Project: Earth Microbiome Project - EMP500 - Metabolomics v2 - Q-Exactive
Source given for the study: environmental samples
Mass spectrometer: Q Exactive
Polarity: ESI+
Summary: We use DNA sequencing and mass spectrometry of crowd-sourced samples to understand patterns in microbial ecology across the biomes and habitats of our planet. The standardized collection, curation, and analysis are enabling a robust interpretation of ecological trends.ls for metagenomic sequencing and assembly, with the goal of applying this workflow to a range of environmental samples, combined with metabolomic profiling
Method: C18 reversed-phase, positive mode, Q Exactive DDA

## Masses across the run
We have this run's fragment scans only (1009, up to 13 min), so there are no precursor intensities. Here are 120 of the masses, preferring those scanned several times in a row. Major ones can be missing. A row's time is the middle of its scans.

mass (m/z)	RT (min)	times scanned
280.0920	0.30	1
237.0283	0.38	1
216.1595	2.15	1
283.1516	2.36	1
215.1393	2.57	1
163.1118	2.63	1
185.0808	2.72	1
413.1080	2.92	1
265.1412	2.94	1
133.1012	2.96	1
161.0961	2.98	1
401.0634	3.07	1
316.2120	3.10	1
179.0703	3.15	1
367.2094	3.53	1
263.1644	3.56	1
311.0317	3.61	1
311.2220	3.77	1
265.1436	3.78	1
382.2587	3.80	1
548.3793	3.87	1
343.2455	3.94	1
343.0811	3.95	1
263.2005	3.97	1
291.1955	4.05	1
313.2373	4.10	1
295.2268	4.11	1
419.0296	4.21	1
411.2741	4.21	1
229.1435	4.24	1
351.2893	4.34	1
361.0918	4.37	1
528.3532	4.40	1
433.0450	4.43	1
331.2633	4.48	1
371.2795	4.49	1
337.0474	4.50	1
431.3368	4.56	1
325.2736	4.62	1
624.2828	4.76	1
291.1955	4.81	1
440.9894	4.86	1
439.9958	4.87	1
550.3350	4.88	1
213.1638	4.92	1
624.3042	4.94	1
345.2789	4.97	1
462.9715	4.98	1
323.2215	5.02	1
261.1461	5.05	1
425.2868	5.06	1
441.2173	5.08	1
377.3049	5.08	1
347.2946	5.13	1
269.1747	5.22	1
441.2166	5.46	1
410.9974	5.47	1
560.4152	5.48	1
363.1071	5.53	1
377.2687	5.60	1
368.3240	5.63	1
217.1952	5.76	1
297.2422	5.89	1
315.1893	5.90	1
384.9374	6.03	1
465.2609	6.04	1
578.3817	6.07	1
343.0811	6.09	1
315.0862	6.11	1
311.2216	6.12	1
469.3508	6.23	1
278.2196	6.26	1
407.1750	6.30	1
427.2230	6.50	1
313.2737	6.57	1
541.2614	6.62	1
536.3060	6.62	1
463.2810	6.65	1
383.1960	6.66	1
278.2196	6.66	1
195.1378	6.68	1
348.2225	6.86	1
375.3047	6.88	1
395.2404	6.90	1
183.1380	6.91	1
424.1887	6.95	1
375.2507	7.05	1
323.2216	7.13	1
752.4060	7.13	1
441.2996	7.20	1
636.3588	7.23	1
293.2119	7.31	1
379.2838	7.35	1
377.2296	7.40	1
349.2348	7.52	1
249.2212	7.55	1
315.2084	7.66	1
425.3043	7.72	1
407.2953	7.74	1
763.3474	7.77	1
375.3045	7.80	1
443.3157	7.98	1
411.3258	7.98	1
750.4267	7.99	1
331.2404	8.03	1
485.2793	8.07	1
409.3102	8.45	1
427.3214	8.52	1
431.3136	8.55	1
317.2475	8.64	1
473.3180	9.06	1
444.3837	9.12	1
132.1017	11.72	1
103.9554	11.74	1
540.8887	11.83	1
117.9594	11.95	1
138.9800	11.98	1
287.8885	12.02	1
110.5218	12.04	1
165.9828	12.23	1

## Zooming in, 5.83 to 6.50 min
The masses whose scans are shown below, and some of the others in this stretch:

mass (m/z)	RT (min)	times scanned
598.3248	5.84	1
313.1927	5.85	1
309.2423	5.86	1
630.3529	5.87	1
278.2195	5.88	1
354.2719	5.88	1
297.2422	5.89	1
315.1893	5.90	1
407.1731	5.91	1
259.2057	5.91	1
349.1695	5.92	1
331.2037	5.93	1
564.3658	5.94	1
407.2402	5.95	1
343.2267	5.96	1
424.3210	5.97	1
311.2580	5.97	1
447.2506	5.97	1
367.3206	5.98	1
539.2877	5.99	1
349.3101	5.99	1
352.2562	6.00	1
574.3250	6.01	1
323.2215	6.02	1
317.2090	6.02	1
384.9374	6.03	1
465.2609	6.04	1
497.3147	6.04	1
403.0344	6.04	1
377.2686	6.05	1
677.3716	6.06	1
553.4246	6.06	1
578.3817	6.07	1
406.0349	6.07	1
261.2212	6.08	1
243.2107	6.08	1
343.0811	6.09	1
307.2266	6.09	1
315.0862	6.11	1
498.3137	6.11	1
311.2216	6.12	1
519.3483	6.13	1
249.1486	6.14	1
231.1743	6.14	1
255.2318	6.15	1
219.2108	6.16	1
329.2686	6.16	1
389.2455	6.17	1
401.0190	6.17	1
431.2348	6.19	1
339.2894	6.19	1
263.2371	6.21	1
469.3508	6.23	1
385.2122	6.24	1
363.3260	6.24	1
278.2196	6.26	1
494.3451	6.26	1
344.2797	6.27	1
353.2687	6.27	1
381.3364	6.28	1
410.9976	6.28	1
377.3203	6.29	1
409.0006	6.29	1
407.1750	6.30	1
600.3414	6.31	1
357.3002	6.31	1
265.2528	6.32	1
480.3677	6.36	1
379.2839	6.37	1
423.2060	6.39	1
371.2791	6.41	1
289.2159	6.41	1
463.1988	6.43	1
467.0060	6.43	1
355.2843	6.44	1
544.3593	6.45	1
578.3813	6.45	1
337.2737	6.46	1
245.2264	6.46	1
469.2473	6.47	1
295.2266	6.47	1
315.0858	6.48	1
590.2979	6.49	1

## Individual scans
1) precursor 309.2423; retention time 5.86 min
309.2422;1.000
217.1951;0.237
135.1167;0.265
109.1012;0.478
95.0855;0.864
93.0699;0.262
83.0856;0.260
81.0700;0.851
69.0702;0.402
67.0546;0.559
The ion is C19H33O3+.
Fragment ions:
  309.2422: precursor
  217.1951: C16H25+ loss of C3H8O3
  109.1012: C8H13+
  95.0855: C7H11+
  93.0699: C7H9+
  83.0856: C6H11+
  81.0700: C6H9+
  69.0702: C5H9+
  67.0546: C5H7+

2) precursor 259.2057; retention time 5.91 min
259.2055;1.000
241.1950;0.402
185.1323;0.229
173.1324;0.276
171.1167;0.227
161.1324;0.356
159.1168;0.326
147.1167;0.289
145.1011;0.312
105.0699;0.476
The ion is C18H27O+. Likely class: Fatty Acyls.
Fragment ions:
  259.2055: precursor
  241.1950: C18H25+ loss of H2O
  185.1323: C14H17+ loss of C4H10O
  173.1324: C13H17+ loss of C5H10O
  171.1167: C13H15+ loss of C5H12O
  161.1324: C12H17+ loss of C6H10O
  159.1168: C12H15+
  105.0699: C8H9+

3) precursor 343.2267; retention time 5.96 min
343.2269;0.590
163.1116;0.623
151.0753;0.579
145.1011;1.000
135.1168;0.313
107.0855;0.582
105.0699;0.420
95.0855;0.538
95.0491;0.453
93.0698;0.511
The ion is C22H31O3+.
Fragment ions:
  343.2269: precursor
  163.1116: C11H15O+
  151.0753: C9H11O2+
  107.0855: C8H11+
  105.0699: C8H9+
  95.0855: C7H11+
  95.0491: C6H7O+
  93.0698: C7H9+

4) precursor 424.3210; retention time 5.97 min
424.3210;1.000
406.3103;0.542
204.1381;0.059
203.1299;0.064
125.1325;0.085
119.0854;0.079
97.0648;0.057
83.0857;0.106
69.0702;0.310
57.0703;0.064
The ion is C28H42NO2+.
Fragment ions:
  424.3210: precursor
  406.3103: C28H40NO+ loss of H2O
  204.1381: C13H18NO+
  203.1299: C13H17NO+•
  125.1325: C9H17+
  119.0854: C9H11+
  97.0648: C6H9O+
  83.0857: C6H11+
  69.0702: C5H9+
  57.0703: C4H9+

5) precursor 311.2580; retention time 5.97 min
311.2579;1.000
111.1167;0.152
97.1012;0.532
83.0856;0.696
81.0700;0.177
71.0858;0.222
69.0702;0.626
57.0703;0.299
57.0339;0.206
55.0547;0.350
The ion is C19H35O3+. Likely class: Glycerolipids.
Fragment ions:
  311.2579: precursor
  111.1167: C8H15+
  97.1012: C7H13+
  83.0856: C6H11+
  81.0700: C6H9+
  71.0858: C5H11+
  69.0702: C5H9+
  57.0703: C4H9+
  57.0339: C3H5O+
  55.0547: C4H7+

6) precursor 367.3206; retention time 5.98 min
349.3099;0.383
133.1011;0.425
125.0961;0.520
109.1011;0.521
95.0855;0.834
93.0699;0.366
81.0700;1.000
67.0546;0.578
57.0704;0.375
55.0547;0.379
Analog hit: 11-Keto-beta-boswellic acid | CC1CCC2(C)CCC3(C)C(=CC(=O)C4C5(C)CCC(O)C(C)(C(=O)O)C5CCC43C)C2C1C | [M+H]+ | delta -104.0262 | -C7H4O. Formula C23H42O3, [M+H]+. Treat the relationship as a lead only.
Fragment ions:
  349.3099: C23H41O2+ loss of H2O
  125.0961: C8H13O+
  109.1011: C8H13+
  95.0855: C7H11+
  93.0699: C7H9+
  81.0700: C6H9+
  67.0546: C5H7+
  57.0704: C4H9+

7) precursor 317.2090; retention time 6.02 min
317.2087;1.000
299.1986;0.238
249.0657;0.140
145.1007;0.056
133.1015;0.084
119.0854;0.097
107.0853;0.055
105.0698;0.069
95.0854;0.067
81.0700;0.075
Ion C18H30NaO3+, likely [M+Na]+ of C18H30O3; structure open. This ion alone may not settle the call.
Fragment ions:
  317.2087: precursor
  299.1986: C18H28NaO2+ loss of H2O
  119.0854: C9H11+
  107.0853: C8H11+
  105.0698: C8H9+
  95.0854: C7H11+
  81.0700: C6H9+

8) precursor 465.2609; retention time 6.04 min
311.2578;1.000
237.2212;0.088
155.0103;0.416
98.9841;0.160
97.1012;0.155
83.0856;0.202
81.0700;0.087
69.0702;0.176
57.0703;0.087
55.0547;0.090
Tentatively the lipid LPG 16:1 (C22H43O9P, [M+H-H2O]+).
Fragment ions:
  311.2578: C19H35O3+
  237.2212: C16H29O+
  155.0103: C3H8O5P+
  98.9841: H4O4P+
  97.1012: C7H13+
  83.0856: C6H11+
  81.0700: C6H9+
  69.0702: C5H9+
  57.0703: C4H9+
  55.0547: C4H7+

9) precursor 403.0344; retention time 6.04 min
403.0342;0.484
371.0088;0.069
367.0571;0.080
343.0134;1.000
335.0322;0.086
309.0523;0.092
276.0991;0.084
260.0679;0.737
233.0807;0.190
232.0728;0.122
Ion C17H17Cl2O7+, likely [M+H]+ of C17H16Cl2O7; structure open.
Fragment ions:
  403.0342: precursor
  371.0088: C16H13Cl2O6+ loss of CH4O
  367.0571: C17H16ClO7+ loss of HCl
  343.0134: C15H13Cl2O5+ loss of C2H4O2
  335.0322: C16H12ClO6+
  309.0523: C15H14ClO5+ loss of C2H3ClO2
  260.0679: C14H12O5+•
  233.0807: C13H13O4+
  232.0728: C13H12O4+•
Ranked candidates for C17H16Cl2O7 [M+H]+:
  0.16 COC(=O)C(CC(=O)C(Cl)Cl)c1cc(=O)oc2c(OC)c(OC)ccc12 (in silico)
  0.84 none of these

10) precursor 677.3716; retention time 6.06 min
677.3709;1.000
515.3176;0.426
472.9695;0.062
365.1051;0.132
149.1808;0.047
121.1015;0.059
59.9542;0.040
Tentative composition C31H58NaO14+.
Fragment ions:
  677.3709: precursor
  515.3176: C25H48NaO9+
  365.1051: C12H22NaO11+

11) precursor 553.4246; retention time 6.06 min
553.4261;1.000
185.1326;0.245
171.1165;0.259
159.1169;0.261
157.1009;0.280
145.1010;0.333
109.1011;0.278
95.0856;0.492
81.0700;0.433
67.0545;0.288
Tentative composition C36H57O4+.
Fragment ions:
  553.4261: precursor
  185.1326: C14H17+
  171.1165: C13H15+
  159.1169: C12H15+
  157.1009: C12H13+
  109.1011: C8H13+
  95.0856: C7H11+
  81.0700: C6H9+
  67.0545: C5H7+

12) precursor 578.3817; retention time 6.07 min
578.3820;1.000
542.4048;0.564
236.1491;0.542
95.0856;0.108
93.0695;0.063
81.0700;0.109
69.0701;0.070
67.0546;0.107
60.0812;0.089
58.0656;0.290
Losses from the precursor: HCl to 542.4048. By mass alone: 95.0856 C7H11+, 93.0695 C7H9+, 81.0700 C6H9+, 69.0701 C5H9+, 67.0546 C5H7+, 60.0812 C3H10N+, 58.0656 C3H8N+.

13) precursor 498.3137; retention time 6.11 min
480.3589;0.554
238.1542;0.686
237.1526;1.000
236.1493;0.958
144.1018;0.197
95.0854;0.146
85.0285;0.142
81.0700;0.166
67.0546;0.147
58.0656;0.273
By mass alone: 144.1018 C7H14NO2+, 95.0854 C7H11+, 85.0285 C4H5O2+, 81.0700 C6H9+, 67.0546 C5H7+, 58.0656 C3H8N+.

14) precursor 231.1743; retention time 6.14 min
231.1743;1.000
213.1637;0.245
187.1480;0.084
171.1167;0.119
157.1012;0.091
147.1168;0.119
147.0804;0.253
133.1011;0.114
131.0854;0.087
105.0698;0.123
Level 3: related to the [M+H-H2O]+ ion of 2-Methyl-6-methylidene-9-propan-2-yl-11-oxatricyclo[6.2.1.01,5]undecan-8-ol, C=C1CC2(O)OC3(CC2C(C)C)C(C)CCC13, with +C (+12.0000 Da). Ion formula C16H23O+. Treat the relationship as a lead only.
Fragment ions:
  231.1743: precursor
  213.1637: C16H21+ loss of H2O
  187.1480: C14H19+ loss of C2H4O
  171.1167: C13H15+ loss of C3H8O
  157.1012: C12H13+ loss of C4H10O
  147.0804: C10H11O+ loss of C6H12
  105.0698: C8H9+

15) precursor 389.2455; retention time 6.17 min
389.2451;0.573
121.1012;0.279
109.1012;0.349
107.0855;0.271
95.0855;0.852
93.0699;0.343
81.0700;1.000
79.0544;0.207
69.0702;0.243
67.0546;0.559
Formula only (level 4): C22H38O3, [M+K]+.
Fragment ions:
  389.2451: precursor
  109.1012: C8H13+
  107.0855: C8H11+
  95.0855: C7H11+
  93.0699: C7H9+
  81.0700: C6H9+
  79.0544: C6H7+
  69.0702: C5H9+
  67.0546: C5H7+

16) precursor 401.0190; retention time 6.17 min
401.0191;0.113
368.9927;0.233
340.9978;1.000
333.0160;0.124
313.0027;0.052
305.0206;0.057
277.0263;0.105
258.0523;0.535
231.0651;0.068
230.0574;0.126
Ion C17H15Cl2O7+, likely [M+H]+ of C17H14Cl2O7; structure open.
Fragment ions:
  401.0191: precursor
  368.9927: C16H11Cl2O6+ loss of CH4O
  340.9978: C15H11Cl2O5+ loss of C2H4O2
  333.0160: C16H10ClO6+
  313.0027: C14H11Cl2O4+ loss of C3H4O3
  305.0206: C15H10ClO5+ loss of C2H5ClO2
  277.0263: C14H10ClO4+
  258.0523: C14H10O5+•
  231.0651: C13H11O4+
  230.0574: C13H10O4+•

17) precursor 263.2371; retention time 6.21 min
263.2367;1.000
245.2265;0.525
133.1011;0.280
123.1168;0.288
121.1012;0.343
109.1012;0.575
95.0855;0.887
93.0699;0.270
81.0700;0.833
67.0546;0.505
The ion is C18H31O+. Likely class: Fatty Acyls.
Fragment ions:
  263.2367: precursor
  245.2265: C18H29+ loss of H2O
  109.1012: C8H13+
  95.0855: C7H11+
  93.0699: C7H9+
  81.0700: C6H9+
  67.0546: C5H7+

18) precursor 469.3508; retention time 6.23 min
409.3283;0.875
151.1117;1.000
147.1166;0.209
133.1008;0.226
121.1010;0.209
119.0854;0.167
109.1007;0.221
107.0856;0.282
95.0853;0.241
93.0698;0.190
By mass alone: 151.1117 C10H15O+, 119.0854 C9H11+, 109.1007 C8H13+, 107.0856 C8H11+, 95.0853 C7H11+, 93.0698 C7H9+.

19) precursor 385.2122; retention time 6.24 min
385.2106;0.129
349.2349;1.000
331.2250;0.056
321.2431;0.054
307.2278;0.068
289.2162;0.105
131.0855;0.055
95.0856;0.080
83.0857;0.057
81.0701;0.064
Losses from the precursor: HCl to 349.2349. By mass alone: 95.0856 C7H11+, 83.0857 C6H11+, 81.0701 C6H9+.

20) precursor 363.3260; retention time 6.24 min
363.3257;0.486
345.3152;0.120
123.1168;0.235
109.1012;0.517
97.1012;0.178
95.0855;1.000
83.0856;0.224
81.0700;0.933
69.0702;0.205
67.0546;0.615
The ion is C24H43O2+. Likely class: Fatty Acyls.
Fragment ions:
  363.3257: precursor
  345.3152: C24H41O+ loss of H2O
  109.1012: C8H13+
  97.1012: C7H13+
  95.0855: C7H11+
  83.0856: C6H11+
  81.0700: C6H9+
  69.0702: C5H9+
  67.0546: C5H7+

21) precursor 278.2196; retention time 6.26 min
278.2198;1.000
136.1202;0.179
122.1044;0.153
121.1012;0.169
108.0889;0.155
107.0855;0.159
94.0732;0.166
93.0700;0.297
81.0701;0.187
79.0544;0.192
The ion is C18H29O2+. Likely class: Fatty Acyls. The selected precursor is its M+1 isotope peak.

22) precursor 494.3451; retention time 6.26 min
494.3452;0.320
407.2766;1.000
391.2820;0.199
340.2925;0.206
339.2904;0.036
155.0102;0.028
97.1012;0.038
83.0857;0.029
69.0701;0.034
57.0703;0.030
Tentative composition C26H49NNaO6+. A better scan would help confirm this.
Fragment ions:
  494.3452: precursor
  407.2766: C22H40NaO5+ loss of C4H9NO
  391.2820: C22H40NaO4+

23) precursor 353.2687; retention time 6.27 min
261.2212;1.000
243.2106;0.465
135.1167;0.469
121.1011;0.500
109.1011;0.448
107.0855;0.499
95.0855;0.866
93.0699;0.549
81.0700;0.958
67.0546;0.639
Tentatively the lipid MG 18:3 (C21H36O4, [M+H]+).
Fragment ions:
  261.2212: C18H29O+ loss of C3H8O3
  243.2106: C18H27+
  109.1011: C8H13+
  107.0855: C8H11+
  95.0855: C7H11+
  93.0699: C7H9+
  81.0700: C6H9+
  67.0546: C5H7+

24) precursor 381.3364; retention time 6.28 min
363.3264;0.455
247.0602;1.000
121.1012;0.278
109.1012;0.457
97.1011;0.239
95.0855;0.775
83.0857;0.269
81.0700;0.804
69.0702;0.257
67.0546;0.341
The ion is C24H45O3+. Likely class: Fatty Acyls.
Fragment ions:
  363.3264: C24H43O2+ loss of H2O
  109.1012: C8H13+
  97.1011: C7H13+
  95.0855: C7H11+
  83.0857: C6H11+
  81.0700: C6H9+
  69.0702: C5H9+
  67.0546: C5H7+

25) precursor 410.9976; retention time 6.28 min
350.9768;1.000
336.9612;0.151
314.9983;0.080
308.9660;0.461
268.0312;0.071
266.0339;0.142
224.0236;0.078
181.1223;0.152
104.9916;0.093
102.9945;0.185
Losses from the precursor: C2H4O2 to 350.9768.

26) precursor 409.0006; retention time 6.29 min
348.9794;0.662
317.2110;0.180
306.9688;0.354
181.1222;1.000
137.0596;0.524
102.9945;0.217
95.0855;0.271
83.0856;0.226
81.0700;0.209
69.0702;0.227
Losses from the precursor: C2H4O2 to 348.9794. By mass alone: 137.0596 C8H9O2+, 95.0855 C7H11+, 83.0856 C6H11+, 81.0700 C6H9+, 69.0702 C5H9+.

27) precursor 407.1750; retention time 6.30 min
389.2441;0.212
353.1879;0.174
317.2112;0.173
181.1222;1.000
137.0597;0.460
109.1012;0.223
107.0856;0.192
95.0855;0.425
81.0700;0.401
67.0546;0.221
Ranked ion formulas (unconfirmed): C19H27N4O4S+ 0.11. By mass alone: 137.0597 C8H9O2+, 109.1012 C8H13+, 107.0856 C8H11+, 95.0855 C7H11+, 81.0700 C6H9+, 67.0546 C5H7+.

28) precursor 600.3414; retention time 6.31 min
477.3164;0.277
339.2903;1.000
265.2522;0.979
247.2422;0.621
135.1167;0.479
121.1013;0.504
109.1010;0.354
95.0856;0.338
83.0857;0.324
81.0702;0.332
The ion is C27H54NO11S+. Likely class: Glycerolipids.
Fragment ions:
  265.2522: C18H33O+
  247.2422: C18H31+
  109.1010: C8H13+
  95.0856: C7H11+
  83.0857: C6H11+
  81.0702: C6H9+

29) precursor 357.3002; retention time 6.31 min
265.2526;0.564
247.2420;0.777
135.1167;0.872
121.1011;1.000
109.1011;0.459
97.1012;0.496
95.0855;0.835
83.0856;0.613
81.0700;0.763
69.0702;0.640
The ion is C21H41O4+. Likely class: Glycerolipids.
Fragment ions:
  265.2526: C18H33O+ loss of C3H8O3
  247.2420: C18H31+
  109.1011: C8H13+
  97.1012: C7H13+
  95.0855: C7H11+
  83.0856: C6H11+
  81.0700: C6H9+
  69.0702: C5H9+

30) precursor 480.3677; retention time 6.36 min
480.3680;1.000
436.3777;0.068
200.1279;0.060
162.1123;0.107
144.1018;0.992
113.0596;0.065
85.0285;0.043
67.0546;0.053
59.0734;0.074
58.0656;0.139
Tentative composition C28H50NO5+.
Fragment ions:
  480.3680: precursor
  436.3777: C27H50NO3+ loss of CO2
  200.1279: C10H18NO3+
  162.1123: C7H16NO3+
  144.1018: C7H14NO2+
  113.0596: C6H9O2+
  85.0285: C4H5O2+
  67.0546: C5H7+
  58.0656: C3H8N+

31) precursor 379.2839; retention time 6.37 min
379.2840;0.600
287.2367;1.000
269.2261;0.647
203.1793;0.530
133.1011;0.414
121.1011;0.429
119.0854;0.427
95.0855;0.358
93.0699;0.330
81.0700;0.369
Ion C23H39O4+, likely [M+H]+ of C23H38O4; structure open. Likely class: Glycerolipids.
Fragment ions:
  379.2840: precursor
  287.2367: C20H31O+ loss of C3H8O3
  269.2261: C20H29+
  203.1793: C15H23+
  119.0854: C9H11+
  95.0855: C7H11+
  93.0699: C7H9+
  81.0700: C6H9+

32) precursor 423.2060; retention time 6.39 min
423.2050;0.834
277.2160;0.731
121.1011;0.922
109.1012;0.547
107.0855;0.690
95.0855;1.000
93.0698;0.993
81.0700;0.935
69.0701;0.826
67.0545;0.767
Ranked ion formulas (unconfirmed): C20H31N4O4S+ 0.36. By mass alone: 109.1012 C8H13+, 107.0855 C8H11+, 95.0855 C7H11+, 93.0698 C7H9+, 81.0700 C6H9+, 69.0701 C5H9+, 67.0545 C5H7+.

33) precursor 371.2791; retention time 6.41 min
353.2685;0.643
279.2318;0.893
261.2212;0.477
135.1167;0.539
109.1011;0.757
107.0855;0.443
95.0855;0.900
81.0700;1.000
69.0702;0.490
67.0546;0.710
Ion C21H39O5+, likely [M+H]+ of C21H38O5; structure open.
Fragment ions:
  353.2685: C21H37O4+ loss of H2O
  279.2318: C18H31O2+ loss of C3H8O3
  261.2212: C18H29O+
  109.1011: C8H13+
  107.0855: C8H11+
  95.0855: C7H11+
  81.0700: C6H9+
  69.0702: C5H9+
  67.0546: C5H7+

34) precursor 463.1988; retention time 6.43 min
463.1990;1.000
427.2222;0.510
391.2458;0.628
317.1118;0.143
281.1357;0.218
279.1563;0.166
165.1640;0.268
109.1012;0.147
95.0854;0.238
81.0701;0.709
Losses from the precursor: HCl to 427.2222. By mass alone: 165.1640 C12H21+, 109.1012 C8H13+, 95.0854 C7H11+, 81.0701 C6H9+.

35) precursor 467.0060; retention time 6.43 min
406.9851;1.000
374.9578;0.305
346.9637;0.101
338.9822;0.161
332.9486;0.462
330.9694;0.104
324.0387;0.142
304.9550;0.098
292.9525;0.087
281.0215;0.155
Ranked ion formulas (unconfirmed): C10H13N4NaO14P+ 0.36. Losses from the precursor: C2H4O2 to 406.9851.

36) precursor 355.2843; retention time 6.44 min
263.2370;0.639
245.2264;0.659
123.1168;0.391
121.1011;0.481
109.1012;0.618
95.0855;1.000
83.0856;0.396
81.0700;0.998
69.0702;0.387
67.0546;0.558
Ion C21H39O4+, likely [M+H]+ of C21H38O4; structure open.
Fragment ions:
  263.2370: C18H31O+ loss of C3H8O3
  245.2264: C18H29+
  109.1012: C8H13+
  95.0855: C7H11+
  83.0856: C6H11+
  81.0700: C6H9+
  69.0702: C5H9+
  67.0546: C5H7+

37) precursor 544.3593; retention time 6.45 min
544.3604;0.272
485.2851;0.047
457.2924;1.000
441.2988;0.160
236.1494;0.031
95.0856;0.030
Ranked ion formulas (unconfirmed): C27H50N3O8+ 0.34.

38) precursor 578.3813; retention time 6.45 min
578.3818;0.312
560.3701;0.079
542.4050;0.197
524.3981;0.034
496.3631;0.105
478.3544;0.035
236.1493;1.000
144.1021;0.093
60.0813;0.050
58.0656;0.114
Best formula C29H56NO8P as [M+H]+; not identified further.
Fragment ions:
  578.3818: precursor
  560.3701: C29H55NO7P+ loss of H2O
  236.1493: C10H22NO5+
  144.1021: C7H14NO2+
  60.0813: C3H10N+
  58.0656: C3H8N+

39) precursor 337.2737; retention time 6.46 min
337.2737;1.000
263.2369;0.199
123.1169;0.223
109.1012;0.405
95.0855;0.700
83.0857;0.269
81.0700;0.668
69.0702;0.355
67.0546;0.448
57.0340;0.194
Probably MG 18:2, C21H38O4, as [M+H-H2O]+.
Fragment ions:
  337.2737: precursor
  263.2369: C18H31O+ loss of C3H6O2
  109.1012: C8H13+
  95.0855: C7H11+
  83.0857: C6H11+
  81.0700: C6H9+
  69.0702: C5H9+
  67.0546: C5H7+
  57.0340: C3H5O+

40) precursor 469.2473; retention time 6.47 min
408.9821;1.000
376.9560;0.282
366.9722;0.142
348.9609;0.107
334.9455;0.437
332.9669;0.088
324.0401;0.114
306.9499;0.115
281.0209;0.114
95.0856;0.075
By mass alone: 95.0856 C7H11+.

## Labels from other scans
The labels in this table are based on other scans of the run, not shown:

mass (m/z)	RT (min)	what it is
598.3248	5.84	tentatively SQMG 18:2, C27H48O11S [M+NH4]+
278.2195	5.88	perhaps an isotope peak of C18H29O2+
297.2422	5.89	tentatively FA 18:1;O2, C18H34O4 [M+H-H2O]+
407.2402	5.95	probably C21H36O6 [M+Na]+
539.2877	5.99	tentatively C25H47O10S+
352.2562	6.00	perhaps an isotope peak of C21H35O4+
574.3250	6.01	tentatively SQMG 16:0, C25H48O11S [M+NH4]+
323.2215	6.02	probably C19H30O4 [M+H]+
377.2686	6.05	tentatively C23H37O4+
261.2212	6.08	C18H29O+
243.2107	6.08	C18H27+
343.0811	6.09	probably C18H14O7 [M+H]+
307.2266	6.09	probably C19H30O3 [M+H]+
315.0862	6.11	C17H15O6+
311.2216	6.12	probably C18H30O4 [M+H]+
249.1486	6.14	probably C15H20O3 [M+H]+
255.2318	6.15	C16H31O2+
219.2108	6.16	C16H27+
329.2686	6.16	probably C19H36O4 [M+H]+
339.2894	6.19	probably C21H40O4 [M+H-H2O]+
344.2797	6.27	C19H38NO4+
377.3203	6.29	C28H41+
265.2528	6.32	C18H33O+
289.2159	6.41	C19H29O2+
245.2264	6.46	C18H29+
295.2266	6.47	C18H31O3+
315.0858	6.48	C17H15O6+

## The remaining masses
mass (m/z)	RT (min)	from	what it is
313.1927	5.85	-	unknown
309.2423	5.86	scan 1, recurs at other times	C19H33O3+ (perhaps background, or a peak's tail)
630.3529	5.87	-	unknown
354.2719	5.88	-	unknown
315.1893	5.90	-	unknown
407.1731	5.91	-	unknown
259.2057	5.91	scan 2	C18H27O+
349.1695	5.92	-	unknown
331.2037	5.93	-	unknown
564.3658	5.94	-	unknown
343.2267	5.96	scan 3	C22H31O3+
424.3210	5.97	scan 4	C28H42NO2+
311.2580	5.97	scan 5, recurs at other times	C19H35O3+ (perhaps background, or a peak's tail)
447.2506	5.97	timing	probably [M+H-2H2O]+ of the molecule that gives 465.2609 (tentatively LPG 16:1)
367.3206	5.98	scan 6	probably C23H42O3 [M+H]+
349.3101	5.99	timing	probably [M+H-H2O]+ of the molecule that gives 367.3206 (C23H42O3)
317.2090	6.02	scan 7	probably C18H30O3 [M+Na]+
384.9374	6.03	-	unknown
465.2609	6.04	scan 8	tentatively LPG 16:1, C22H43O9P [M+H-H2O]+
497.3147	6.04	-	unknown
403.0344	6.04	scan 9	probably C17H16Cl2O7 [M+H]+
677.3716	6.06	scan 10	tentatively C31H58NaO14+
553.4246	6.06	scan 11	tentatively C36H57O4+
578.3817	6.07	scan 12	unknown
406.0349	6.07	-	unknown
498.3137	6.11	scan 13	unknown
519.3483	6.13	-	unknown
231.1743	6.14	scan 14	C16H23O+
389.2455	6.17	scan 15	probably C22H38O3 [M+K]+
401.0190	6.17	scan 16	probably C17H14Cl2O7 [M+H]+
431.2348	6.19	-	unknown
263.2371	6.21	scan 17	C18H31O+
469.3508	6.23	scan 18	unknown
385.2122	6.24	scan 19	unknown
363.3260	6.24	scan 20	C24H43O2+
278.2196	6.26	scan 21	perhaps an isotope peak of C18H29O2+
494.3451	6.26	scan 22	tentatively C26H49NNaO6+
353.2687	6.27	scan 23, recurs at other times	tentatively MG 18:3, C21H36O4 [M+H]+ (perhaps background, or a peak's tail)
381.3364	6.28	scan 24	C24H45O3+
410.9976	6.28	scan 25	unknown
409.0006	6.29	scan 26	unknown
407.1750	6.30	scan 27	unknown
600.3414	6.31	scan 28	C27H54NO11S+
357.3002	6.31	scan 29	C21H41O4+
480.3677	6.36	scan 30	tentatively C28H50NO5+
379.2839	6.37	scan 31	probably C23H38O4 [M+H]+
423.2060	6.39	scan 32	unknown
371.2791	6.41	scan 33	probably C21H38O5 [M+H]+
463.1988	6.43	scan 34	unknown
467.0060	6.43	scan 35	unknown
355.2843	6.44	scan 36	probably C21H38O4 [M+H]+
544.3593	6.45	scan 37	unknown
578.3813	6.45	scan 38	probably C29H56NO8P [M+H]+
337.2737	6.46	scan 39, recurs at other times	likely MG 18:2, C21H38O4 [M+H-H2O]+ (perhaps background, or a peak's tail)
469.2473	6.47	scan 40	unknown
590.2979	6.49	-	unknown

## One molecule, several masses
- At 5.98 min, 2 masses probably come from one molecule, C23H42O3: 367.3206 [M+H]+ and 349.3101 [M+H-H2O]+.
- At 6.04 min, 2 masses probably come from one molecule, tentatively LPG 16:1 (C22H43O9P): 465.2609 [M+H-H2O]+ and 447.2506 [M+H-2H2O]+.